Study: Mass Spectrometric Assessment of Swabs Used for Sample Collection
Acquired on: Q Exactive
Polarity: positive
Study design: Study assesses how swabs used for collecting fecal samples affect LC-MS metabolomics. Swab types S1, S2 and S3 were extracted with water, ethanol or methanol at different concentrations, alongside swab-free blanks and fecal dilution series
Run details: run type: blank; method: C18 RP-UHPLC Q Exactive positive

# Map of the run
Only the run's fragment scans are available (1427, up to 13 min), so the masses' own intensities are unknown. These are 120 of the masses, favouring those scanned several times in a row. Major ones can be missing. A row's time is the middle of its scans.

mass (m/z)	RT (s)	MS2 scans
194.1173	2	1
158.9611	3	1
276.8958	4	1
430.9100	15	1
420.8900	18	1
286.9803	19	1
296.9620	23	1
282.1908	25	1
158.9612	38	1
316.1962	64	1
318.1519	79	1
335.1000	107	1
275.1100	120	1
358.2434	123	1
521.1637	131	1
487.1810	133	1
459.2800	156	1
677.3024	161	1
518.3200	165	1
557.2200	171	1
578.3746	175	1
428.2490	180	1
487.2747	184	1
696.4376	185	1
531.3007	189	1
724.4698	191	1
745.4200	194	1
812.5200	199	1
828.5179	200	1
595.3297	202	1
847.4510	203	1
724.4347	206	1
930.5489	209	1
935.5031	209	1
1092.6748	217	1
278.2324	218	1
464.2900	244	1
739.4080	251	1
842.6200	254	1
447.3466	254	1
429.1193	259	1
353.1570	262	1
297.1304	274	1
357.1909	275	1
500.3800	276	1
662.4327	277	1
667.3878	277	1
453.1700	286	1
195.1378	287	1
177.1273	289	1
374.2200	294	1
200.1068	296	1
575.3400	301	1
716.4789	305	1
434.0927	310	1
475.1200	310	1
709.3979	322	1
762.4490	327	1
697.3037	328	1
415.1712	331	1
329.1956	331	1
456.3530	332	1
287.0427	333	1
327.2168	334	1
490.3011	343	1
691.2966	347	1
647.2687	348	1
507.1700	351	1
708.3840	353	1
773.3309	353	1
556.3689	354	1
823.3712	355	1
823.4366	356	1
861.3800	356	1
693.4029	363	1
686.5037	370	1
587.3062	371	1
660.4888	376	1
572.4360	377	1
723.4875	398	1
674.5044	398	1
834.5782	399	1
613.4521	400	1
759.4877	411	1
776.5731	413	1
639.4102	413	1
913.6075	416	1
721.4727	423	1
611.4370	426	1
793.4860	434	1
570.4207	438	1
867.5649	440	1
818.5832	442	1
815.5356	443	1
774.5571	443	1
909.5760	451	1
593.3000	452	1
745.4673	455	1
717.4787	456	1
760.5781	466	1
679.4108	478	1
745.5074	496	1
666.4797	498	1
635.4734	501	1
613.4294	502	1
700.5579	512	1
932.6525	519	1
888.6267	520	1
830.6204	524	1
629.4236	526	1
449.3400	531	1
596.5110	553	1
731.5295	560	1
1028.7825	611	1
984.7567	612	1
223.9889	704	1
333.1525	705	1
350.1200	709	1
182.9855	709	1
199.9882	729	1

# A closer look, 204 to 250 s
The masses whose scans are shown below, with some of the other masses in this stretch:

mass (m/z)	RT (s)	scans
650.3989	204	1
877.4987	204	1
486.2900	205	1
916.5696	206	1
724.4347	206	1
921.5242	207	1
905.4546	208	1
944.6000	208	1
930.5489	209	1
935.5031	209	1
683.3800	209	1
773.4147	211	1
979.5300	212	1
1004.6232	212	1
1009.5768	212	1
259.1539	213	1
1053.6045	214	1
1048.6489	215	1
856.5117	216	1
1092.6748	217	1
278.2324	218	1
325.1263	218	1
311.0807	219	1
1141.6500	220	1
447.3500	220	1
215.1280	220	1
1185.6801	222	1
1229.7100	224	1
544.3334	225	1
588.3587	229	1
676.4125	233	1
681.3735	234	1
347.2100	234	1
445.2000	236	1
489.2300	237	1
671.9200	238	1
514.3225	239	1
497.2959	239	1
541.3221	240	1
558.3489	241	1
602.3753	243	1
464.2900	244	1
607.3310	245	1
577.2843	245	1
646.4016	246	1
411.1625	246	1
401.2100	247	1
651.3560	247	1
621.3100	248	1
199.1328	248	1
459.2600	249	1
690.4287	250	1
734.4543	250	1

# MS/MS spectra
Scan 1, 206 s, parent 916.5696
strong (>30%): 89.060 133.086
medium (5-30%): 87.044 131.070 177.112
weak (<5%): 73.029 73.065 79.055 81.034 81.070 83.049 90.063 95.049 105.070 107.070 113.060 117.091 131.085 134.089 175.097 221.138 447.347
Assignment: Likely OCCOCCOCCOCCOCCOCCOCCOCCOCCOCCOCCOCCOCCOCCOCCOCCOCCOCCOCCOCCO (C40H82O21, [M+NH4]+). Likely class: Organooxygen compounds.
Structure candidates for C40H82O21 [M+NH4]+, most likely first:
OCCOCCOCCOCCOCCOCCOCCOCCOCCOCCOCCOCCOCCOCCOCCOCCOCCOCCOCCOCCO, p=0.77
none of these, p=0.23
Annotated peaks:
87.044 C4H7O2+
89.060 C4H9O2+ from *CCOCCO
131.070 C6H11O3+

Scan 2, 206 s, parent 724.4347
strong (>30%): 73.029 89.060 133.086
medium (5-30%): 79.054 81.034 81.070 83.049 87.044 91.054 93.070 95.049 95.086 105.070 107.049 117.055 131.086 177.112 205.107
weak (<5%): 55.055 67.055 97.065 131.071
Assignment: By mass alone: 131.086 C10H11+, 117.055 C5H9O3+, 105.070 C8H9+, 95.086 C7H11+, 93.070 C7H9+, 91.054 C7H7+, 89.060 C4H9O2+, 87.044 C4H7O2+, 81.070 C6H9+, 79.054 C6H7+, 73.029 C3H5O2+. Possible markers: 89.060 (polyethylene glycol unit). Tentative formulas, best first: C31H66NO17+ 0.12. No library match.

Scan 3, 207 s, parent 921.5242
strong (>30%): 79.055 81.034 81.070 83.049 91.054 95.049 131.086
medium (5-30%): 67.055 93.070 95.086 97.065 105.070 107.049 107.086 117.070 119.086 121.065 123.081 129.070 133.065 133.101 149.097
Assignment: Appears at about the same time as scan 1, and together they fit one molecule, C40H82O21, as [M+NH4]+ there and [M+Na]+ here. Likely OCCOCCOCCOCCOCCOCCOCCOCCOCCOCCOCCOCCOCCOCCOCCOCCOCCOCCOCCOCCO (C40H82O21, [M+Na]+). This ion alone may not settle the call.
Annotated peaks:
67.055 C5H7+
79.055 C6H7+
81.034 C5H5O+
81.070 C6H9+
83.049 C5H7O+
91.054 C7H7+
93.070 C7H9+
95.049 C6H7O+
95.086 C7H11+
97.065 C6H9O+
105.070 C8H9+
107.049 C7H7O+
107.086 C8H11+
117.070 C9H9+
119.086 C9H11+
121.065 C8H9O+
123.081 C8H11O+
129.070 C10H9+
131.086 C10H11+
133.065 C9H9O+
149.097 C10H13O+

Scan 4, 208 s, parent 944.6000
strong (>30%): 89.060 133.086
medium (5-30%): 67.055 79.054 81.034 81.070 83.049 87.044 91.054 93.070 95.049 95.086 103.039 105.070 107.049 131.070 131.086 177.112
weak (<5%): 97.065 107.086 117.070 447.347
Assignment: By mass alone: 131.086 C10H11+, 105.070 C8H9+, 103.039 C4H7O3+, 95.086 C7H11+, 93.070 C7H9+, 91.054 C7H7+, 89.060 C4H9O2+, 87.044 C4H7O2+, 81.070 C6H9+, 79.054 C6H7+, 67.055 C5H7+. Possible markers: 89.060 (polyethylene glycol unit). No formula scored well. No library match.

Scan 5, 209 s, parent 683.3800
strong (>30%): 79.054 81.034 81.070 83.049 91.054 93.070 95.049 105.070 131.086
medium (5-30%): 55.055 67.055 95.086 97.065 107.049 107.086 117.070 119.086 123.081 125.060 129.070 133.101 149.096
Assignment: By mass alone: 131.086 C10H11+, 129.070 C10H9+, 119.086 C9H11+, 117.070 C9H9+, 107.086 C8H11+, 105.070 C8H9+, 95.086 C7H11+, 93.070 C7H9+, 91.054 C7H7+, 81.070 C6H9+, 79.054 C6H7+, 67.055 C5H7+, 55.055 C4H7+. Possible markers: 91.054 (benzyl or tropylium). Tentative formulas, best first: C39H55O10+ 0.16. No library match.

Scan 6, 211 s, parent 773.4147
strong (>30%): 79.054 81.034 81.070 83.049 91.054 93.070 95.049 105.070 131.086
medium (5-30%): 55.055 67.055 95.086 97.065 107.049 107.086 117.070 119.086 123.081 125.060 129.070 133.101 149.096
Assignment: By mass alone: 131.086 C10H11+, 129.070 C10H9+, 119.086 C9H11+, 117.070 C9H9+, 107.086 C8H11+, 105.070 C8H9+, 95.086 C7H11+, 93.070 C7H9+, 91.054 C7H7+, 81.070 C6H9+, 79.054 C6H7+, 67.055 C5H7+, 55.055 C4H7+. Possible markers: 91.054 (benzyl or tropylium). No formula scored well. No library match.

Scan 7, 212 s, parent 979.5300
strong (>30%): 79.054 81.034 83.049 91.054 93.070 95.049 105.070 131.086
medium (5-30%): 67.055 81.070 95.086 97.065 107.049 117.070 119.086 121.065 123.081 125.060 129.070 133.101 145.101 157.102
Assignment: By mass alone: 157.102 C12H13+, 145.101 C11H13+, 131.086 C10H11+, 129.070 C10H9+, 125.060 C7H9O2+, 119.086 C9H11+, 117.070 C9H9+, 105.070 C8H9+, 95.086 C7H11+, 93.070 C7H9+, 91.054 C7H7+, 81.070 C6H9+, 79.054 C6H7+, 67.055 C5H7+. Possible markers: 91.054 (benzyl or tropylium). No formula scored well. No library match.

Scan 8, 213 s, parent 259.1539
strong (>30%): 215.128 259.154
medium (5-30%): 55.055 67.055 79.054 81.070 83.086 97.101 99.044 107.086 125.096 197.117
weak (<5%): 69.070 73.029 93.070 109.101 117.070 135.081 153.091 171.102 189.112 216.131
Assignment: [M+H]+ of C13H22O5; a weak lead is 1,4,7-trioxacyclohexadecane-8,16-dione, O=C1CCCCCCCC(=O)OCCOCCO1 or something close to it.
Structure candidates, most likely first:
1,4,7-trioxacyclohexadecane-8,16-dione, O=C1CCCCCCCC(=O)OCCOCCO1 as [M+H]+, p=0.44
9-[2-(2-hydroxyethoxy)ethoxy]-9-oxononanoic acid, O=C(O)CCCCCCCC(=O)OCCOCCO as [M+H-H2O]+, p=0.05
bis(2-hydroxyethyl) nonanedioate, O=C(CCCCCCCC(=O)OCCO)OCCO as [M+H-H2O]+, p=0.04
none of these, p=0.47
Annotated peaks:
55.055 C4H7+
67.055 C5H7+
79.054 C6H7+
81.070 C6H9+
83.086 C6H11+
93.070 C7H9+
97.101 C7H13+
99.044 C5H7O2+
107.086 C8H11+
109.101 C8H13+
125.096 C8H13O+
135.081 C9H11O+
189.112 C9H17O4+ loss of C4H6O
197.117 C11H17O3+ loss of C2H6O2
215.128 C11H19O4+ loss of C2H4O
259.154 precursor

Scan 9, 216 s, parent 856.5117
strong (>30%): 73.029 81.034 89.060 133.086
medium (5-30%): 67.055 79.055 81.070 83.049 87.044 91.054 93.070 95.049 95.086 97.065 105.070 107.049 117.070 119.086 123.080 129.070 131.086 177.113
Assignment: By mass alone: 131.086 C10H11+, 129.070 C10H9+, 119.086 C9H11+, 117.070 C9H9+, 105.070 C8H9+, 95.086 C7H11+, 93.070 C7H9+, 91.054 C7H7+, 89.060 C4H9O2+, 87.044 C4H7O2+, 81.070 C6H9+, 79.055 C6H7+, 73.029 C3H5O2+, 67.055 C5H7+. Possible markers: 89.060 (polyethylene glycol unit). No formula scored well. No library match.

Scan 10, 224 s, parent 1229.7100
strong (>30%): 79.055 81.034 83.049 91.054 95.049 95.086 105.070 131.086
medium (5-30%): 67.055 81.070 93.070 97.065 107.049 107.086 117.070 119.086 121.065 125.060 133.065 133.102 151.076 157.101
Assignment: By mass alone: 157.101 C12H13+, 131.086 C10H11+, 119.086 C9H11+, 117.070 C9H9+, 107.086 C8H11+, 105.070 C8H9+, 95.086 C7H11+, 93.070 C7H9+, 91.054 C7H7+, 81.070 C6H9+, 79.055 C6H7+, 67.055 C5H7+. Possible markers: 91.054 (benzyl or tropylium). No formula scored well. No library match.

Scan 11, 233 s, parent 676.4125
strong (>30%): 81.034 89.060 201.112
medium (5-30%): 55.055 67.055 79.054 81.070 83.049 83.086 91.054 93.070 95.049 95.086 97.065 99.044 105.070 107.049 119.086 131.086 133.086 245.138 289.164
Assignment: By mass alone: 131.086 C10H11+, 119.086 C9H11+, 105.070 C8H9+, 95.086 C7H11+, 93.070 C7H9+, 91.054 C7H7+, 89.060 C4H9O2+, 83.086 C6H11+, 81.070 C6H9+, 79.054 C6H7+, 67.055 C5H7+, 55.055 C4H7+. Possible markers: 91.054 (benzyl or tropylium), 89.060 (polyethylene glycol unit). No formula scored well. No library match.

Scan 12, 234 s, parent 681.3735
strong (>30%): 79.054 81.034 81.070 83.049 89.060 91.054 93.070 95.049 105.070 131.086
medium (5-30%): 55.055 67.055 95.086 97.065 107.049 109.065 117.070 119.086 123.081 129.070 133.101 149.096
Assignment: By mass alone: 131.086 C10H11+, 129.070 C10H9+, 119.086 C9H11+, 117.070 C9H9+, 105.070 C8H9+, 95.086 C7H11+, 93.070 C7H9+, 91.054 C7H7+, 89.060 C4H9O2+, 81.070 C6H9+, 79.054 C6H7+, 67.055 C5H7+, 55.055 C4H7+. Possible markers: 91.054 (benzyl or tropylium), 89.060 (polyethylene glycol unit). No formula scored well. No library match.

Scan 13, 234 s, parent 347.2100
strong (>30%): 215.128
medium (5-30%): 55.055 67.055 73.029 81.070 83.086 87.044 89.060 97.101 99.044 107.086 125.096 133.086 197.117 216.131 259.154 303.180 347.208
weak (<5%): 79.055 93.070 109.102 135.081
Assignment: By mass alone: 107.086 C8H11+, 97.101 C7H13+, 89.060 C4H9O2+, 87.044 C4H7O2+, 83.086 C6H11+, 81.070 C6H9+, 73.029 C3H5O2+, 67.055 C5H7+, 55.055 C4H7+. Possible markers: 89.060 (polyethylene glycol unit). No formula scored well. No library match.

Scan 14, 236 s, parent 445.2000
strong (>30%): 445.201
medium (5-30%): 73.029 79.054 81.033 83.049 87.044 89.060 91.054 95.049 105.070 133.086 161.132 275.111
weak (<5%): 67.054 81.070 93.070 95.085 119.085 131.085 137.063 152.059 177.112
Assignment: By mass alone: 131.085 C10H11+, 119.085 C9H11+, 105.070 C8H9+, 95.085 C7H11+, 93.070 C7H9+, 91.054 C7H7+, 89.060 C4H9O2+, 87.044 C4H7O2+, 81.070 C6H9+, 79.054 C6H7+, 73.029 C3H5O2+, 67.054 C5H7+. Possible markers: 91.054 (benzyl or tropylium), 89.060 (polyethylene glycol unit). Tentative formulas, best first: C20H33N2O7S+ 0.10. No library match.

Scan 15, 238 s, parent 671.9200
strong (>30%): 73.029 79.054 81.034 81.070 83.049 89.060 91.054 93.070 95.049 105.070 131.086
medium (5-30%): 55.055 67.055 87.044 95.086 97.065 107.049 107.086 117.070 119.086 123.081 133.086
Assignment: By mass alone: 131.086 C10H11+, 119.086 C9H11+, 117.070 C9H9+, 107.086 C8H11+, 105.070 C8H9+, 95.086 C7H11+, 93.070 C7H9+, 91.054 C7H7+, 89.060 C4H9O2+, 87.044 C4H7O2+, 81.070 C6H9+, 79.054 C6H7+, 73.029 C3H5O2+, 67.055 C5H7+, 55.055 C4H7+. Possible markers: 91.054 (benzyl or tropylium), 89.060 (polyethylene glycol unit). No formula scored well. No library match.

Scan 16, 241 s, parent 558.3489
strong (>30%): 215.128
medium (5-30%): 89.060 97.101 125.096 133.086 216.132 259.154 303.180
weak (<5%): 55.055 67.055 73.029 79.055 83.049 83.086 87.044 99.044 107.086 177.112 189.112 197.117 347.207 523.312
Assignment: Ion C25H52NO12+, likely [M+NH4]+ of C25H48O12; structure open.
Structure candidates for C25H48O12 [M+NH4]+, most likely first:
O=C(O)CCCCCCCC(=O)OCCOCCOCCOCCOCCOCCOCCOCCO (in silico), p=0.13
O=C(CCCCCCCC(=O)OCCOCCOCCOCCO)OCCOCCOCCOCCO (in silico), p=0.09
none of these, p=0.78
Annotated peaks:
89.060 C4H9O2+
97.101 C7H13+
125.096 C8H13O+
215.128 C11H19O4+
259.154 C13H23O5+
303.180 C15H27O6+

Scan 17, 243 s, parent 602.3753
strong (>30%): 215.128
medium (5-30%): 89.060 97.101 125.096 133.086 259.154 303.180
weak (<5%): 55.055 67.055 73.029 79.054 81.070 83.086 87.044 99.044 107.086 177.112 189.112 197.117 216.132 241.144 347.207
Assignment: Ion C27H56NO13+, likely [M+NH4]+ of C27H52O13; structure open.
Structure candidates for C27H52O13 [M+NH4]+, most likely first:
O=C(O)CCCCCCCC(=O)OCCOCCOCCOCCOCCOCCOCCOCCOCCO (in silico), p=0.15
O=C(CCCCCCCC(=O)OCCOCCOCCOCCOCCO)OCCOCCOCCOCCO (in silico), p=0.07
none of these, p=0.78
Annotated peaks:
89.060 C4H9O2+
97.101 C7H13+
125.096 C8H13O+
215.128 C11H19O4+
259.154 C13H23O5+
303.180 C15H27O6+

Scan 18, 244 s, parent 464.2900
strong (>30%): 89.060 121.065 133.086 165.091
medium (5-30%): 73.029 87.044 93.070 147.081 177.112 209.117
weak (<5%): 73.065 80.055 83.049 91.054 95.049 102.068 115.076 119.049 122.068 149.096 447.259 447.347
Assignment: By mass alone: 93.070 C7H9+, 89.060 C4H9O2+, 87.044 C4H7O2+, 73.029 C3H5O2+. Possible markers: 89.060 (polyethylene glycol unit). No formula scored well. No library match.

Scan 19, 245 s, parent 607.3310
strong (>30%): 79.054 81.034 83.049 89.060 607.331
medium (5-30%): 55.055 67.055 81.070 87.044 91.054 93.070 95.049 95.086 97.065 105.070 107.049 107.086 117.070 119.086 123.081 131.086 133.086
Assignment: Comes out with scan 17, and the two masses fit one molecule, C27H52O13, as [M+NH4]+ there and [M+Na]+ here. So this ion is probably C27H52NaO13+.
Annotated peaks:
55.055 C4H7+
67.055 C5H7+
79.054 C6H7+
81.034 C5H5O+
81.070 C6H9+
83.049 C5H7O+
87.044 C4H7O2+
89.060 C4H9O2+
91.054 C7H7+
93.070 C7H9+
95.049 C6H7O+
95.086 C7H11+
97.065 C6H9O+
105.070 C8H9+
107.049 C7H7O+
107.086 C8H11+
117.070 C9H9+
119.086 C9H11+
123.081 C8H11O+
131.086 C10H11+
607.331 precursor

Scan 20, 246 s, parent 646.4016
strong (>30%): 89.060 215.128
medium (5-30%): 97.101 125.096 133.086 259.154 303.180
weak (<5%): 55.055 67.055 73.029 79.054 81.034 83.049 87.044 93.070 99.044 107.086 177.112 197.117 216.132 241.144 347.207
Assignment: Ion C29H60NO14+, likely [M+NH4]+ of C29H56O14; structure open.
Structure candidates for C29H56O14 [M+NH4]+, most likely first:
O=C(O)CCCCCCCC(=O)OCCOCCOCCOCCOCCOCCOCCOCCOCCOCCO (in silico), p=0.16
none of these, p=0.84
Annotated peaks:
89.060 C4H9O2+
97.101 C7H13+
125.096 C8H13O+
215.128 C11H19O4+
259.154 C13H23O5+
303.180 C15H27O6+

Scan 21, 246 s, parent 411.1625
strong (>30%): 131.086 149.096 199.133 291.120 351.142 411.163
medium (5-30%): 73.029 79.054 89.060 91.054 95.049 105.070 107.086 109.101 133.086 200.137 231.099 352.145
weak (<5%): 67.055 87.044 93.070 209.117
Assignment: Ion C18H28NaO9+, likely [M+Na]+ of C18H28O9; structure open.
Structure candidates for C18H28O9 [M+Na]+, most likely first:
CC(=O)OCC(OC(C)=O)C1(C)CCC(C(C)(COC(C)=O)OC(C)=O)O1, p=0.09
CC(=O)OCC(C)C(OC(C)=O)C1OC(OC(C)=O)CC(OC(C)=O)C1C, p=0.03
none of these, p=0.88
Annotated peaks:
67.055 C5H7+
73.029 C3H5O2+
79.054 C6H7+
87.044 C4H7O2+
89.060 C4H9O2+
91.054 C7H7+
93.070 C7H9+
95.049 C6H7O+
105.070 C8H9+
107.086 C8H11+
109.101 C8H13+
131.086 C10H11+
149.096 C10H13O+
199.133 C11H19O3+
231.099 C12H16NaO3+
291.120 C14H20NaO5+
351.142 C16H24NaO7+ loss of C2H4O2
411.163 precursor

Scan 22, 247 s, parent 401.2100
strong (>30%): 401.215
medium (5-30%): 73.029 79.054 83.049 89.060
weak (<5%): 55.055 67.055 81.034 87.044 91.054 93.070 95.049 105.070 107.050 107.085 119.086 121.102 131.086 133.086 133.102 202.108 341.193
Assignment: By mass alone: 131.086 C10H11+, 121.102 C9H13+, 119.086 C9H11+, 107.085 C8H11+, 105.070 C8H9+, 93.070 C7H9+, 91.054 C7H7+, 89.060 C4H9O2+, 87.044 C4H7O2+, 79.054 C6H7+, 73.029 C3H5O2+, 67.055 C5H7+, 55.055 C4H7+. Possible markers: 91.054 (benzyl or tropylium), 89.060 (polyethylene glycol unit). No formula scored well. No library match.

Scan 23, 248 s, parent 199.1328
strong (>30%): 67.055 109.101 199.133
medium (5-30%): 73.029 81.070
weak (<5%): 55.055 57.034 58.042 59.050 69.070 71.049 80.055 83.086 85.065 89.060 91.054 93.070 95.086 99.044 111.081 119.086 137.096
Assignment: The ion is C11H19O3+.
Annotated peaks:
55.055 C4H7+
57.034 C3H5O+
59.050 C3H7O+
67.055 C5H7+
71.049 C4H7O+
73.029 C3H5O2+
81.070 C6H9+
83.086 C6H11+
85.065 C5H9O+
91.054 C7H7+
93.070 C7H9+
95.086 C7H11+
99.044 C5H7O2+
109.101 C8H13+ loss of C3H6O3
111.081 C7H11O+ loss of C4H8O2
119.086 C9H11+
137.096 C9H13O+ loss of C2H6O2
199.133 precursor

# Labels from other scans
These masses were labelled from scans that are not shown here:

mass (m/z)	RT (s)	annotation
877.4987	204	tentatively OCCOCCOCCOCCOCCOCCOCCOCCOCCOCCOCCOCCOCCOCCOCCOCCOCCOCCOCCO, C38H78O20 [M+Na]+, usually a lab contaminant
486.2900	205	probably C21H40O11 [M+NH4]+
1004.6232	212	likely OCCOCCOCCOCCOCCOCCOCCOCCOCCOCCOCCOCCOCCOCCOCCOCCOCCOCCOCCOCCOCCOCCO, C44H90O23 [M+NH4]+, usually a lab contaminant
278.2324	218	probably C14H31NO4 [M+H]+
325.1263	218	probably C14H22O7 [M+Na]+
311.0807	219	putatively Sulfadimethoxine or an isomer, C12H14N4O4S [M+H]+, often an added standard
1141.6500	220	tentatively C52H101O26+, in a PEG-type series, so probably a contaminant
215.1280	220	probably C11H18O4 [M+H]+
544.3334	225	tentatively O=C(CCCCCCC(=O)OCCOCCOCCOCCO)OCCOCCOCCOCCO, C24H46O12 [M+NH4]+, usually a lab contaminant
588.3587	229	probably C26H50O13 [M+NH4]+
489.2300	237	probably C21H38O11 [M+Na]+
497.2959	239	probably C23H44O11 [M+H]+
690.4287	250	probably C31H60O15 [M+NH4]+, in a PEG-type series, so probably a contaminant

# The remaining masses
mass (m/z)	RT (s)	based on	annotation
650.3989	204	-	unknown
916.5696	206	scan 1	likely OCCOCCOCCOCCOCCOCCOCCOCCOCCOCCOCCOCCOCCOCCOCCOCCOCCOCCOCCOCCO, C40H82O21 [M+NH4]+, usually a lab contaminant
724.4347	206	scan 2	unknown
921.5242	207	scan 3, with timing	probably [M+Na]+ of the molecule that gives 916.5696 (C40H82O21), usually a lab contaminant
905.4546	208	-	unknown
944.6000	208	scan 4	unknown
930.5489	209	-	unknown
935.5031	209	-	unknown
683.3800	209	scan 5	unknown
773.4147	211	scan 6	unknown
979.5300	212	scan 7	unknown
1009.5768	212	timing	probably [M+Na]+ of the molecule that gives 1004.6232 (C44H90O23), usually a lab contaminant
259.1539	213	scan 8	tentatively 1,4,7-trioxacyclohexadecane-8,16-dione or an isomer, C13H22O5 [M+H]+, usually a lab contaminant
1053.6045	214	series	probably an ethoxylated polymer, one of a series with steps of C2H4O
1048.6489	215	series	probably an ethoxylated polymer, one of a series with steps of C2H4O
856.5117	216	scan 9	unknown
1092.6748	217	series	probably an ethoxylated polymer, one of a series with steps of C2H4O
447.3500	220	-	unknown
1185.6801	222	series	probably an ethoxylated polymer, one of a series with steps of C2H4O
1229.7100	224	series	probably an ethoxylated polymer, one of a series with steps of C2H4O
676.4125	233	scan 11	unknown
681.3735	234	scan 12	unknown
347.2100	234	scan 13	unknown
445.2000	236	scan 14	unknown
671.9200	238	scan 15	unknown
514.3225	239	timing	probably [M+NH4]+ of the molecule that gives 497.2959 (C23H44O11)
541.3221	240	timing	probably [M+H]+ of the molecule that gives 558.3489 (C25H48O12), in a PEG-type series, so probably a contaminant
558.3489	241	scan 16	probably C25H48O12 [M+NH4]+, in a PEG-type series, so probably a contaminant
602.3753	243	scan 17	probably C27H52O13 [M+NH4]+, in a PEG-type series, so probably a contaminant
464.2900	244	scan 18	unknown
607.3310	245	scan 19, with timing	probably [M+Na]+ of the molecule that gives 602.3753 (C27H52O13), in a PEG-type series, so probably a contaminant
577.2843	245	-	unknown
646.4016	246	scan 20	probably C29H56O14 [M+NH4]+, in a PEG-type series, so probably a contaminant
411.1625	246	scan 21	probably C18H28O9 [M+Na]+
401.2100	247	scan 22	unknown
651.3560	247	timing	probably [M+Na]+ of the molecule that gives 646.4016 (C29H56O14), in a PEG-type series, so probably a contaminant
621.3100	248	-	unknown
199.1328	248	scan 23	C11H19O3+
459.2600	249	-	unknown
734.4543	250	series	probably an ethoxylated polymer, one of a series with steps of C2H4O

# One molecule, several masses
- At 206 s, 2 masses probably come from one molecule, likely OCCOCCOCCOCCOCCOCCOCCOCCOCCOCCOCCOCCOCCOCCOCCOCCOCCOCCOCCOCCO (C40H82O21), usually a lab contaminant: 916.5696 [M+NH4]+ and 921.5242 [M+Na]+.
- At 212 s, 2 masses probably come from one molecule, likely OCCOCCOCCOCCOCCOCCOCCOCCOCCOCCOCCOCCOCCOCCOCCOCCOCCOCCOCCOCCOCCOCCO (C44H90O23), usually a lab contaminant: 1004.6232 [M+NH4]+ and 1009.5768 [M+Na]+.
- At 239 s, 2 masses probably come from one molecule, C23H44O11: 497.2959 [M+H]+ and 514.3225 [M+NH4]+.
- At 241 s, 2 masses probably come from one molecule, C25H48O12, in a PEG-type series, so probably a contaminant: 558.3489 [M+NH4]+ and 541.3221 [M+H]+.
- At 243 s, 2 masses probably come from one molecule, C27H52O13, in a PEG-type series, so probably a contaminant: 602.3753 [M+NH4]+ and 607.3310 [M+Na]+.
- At 246 s, 2 masses probably come from one molecule, C29H56O14, in a PEG-type series, so probably a contaminant: 646.4016 [M+NH4]+ and 651.3560 [M+Na]+.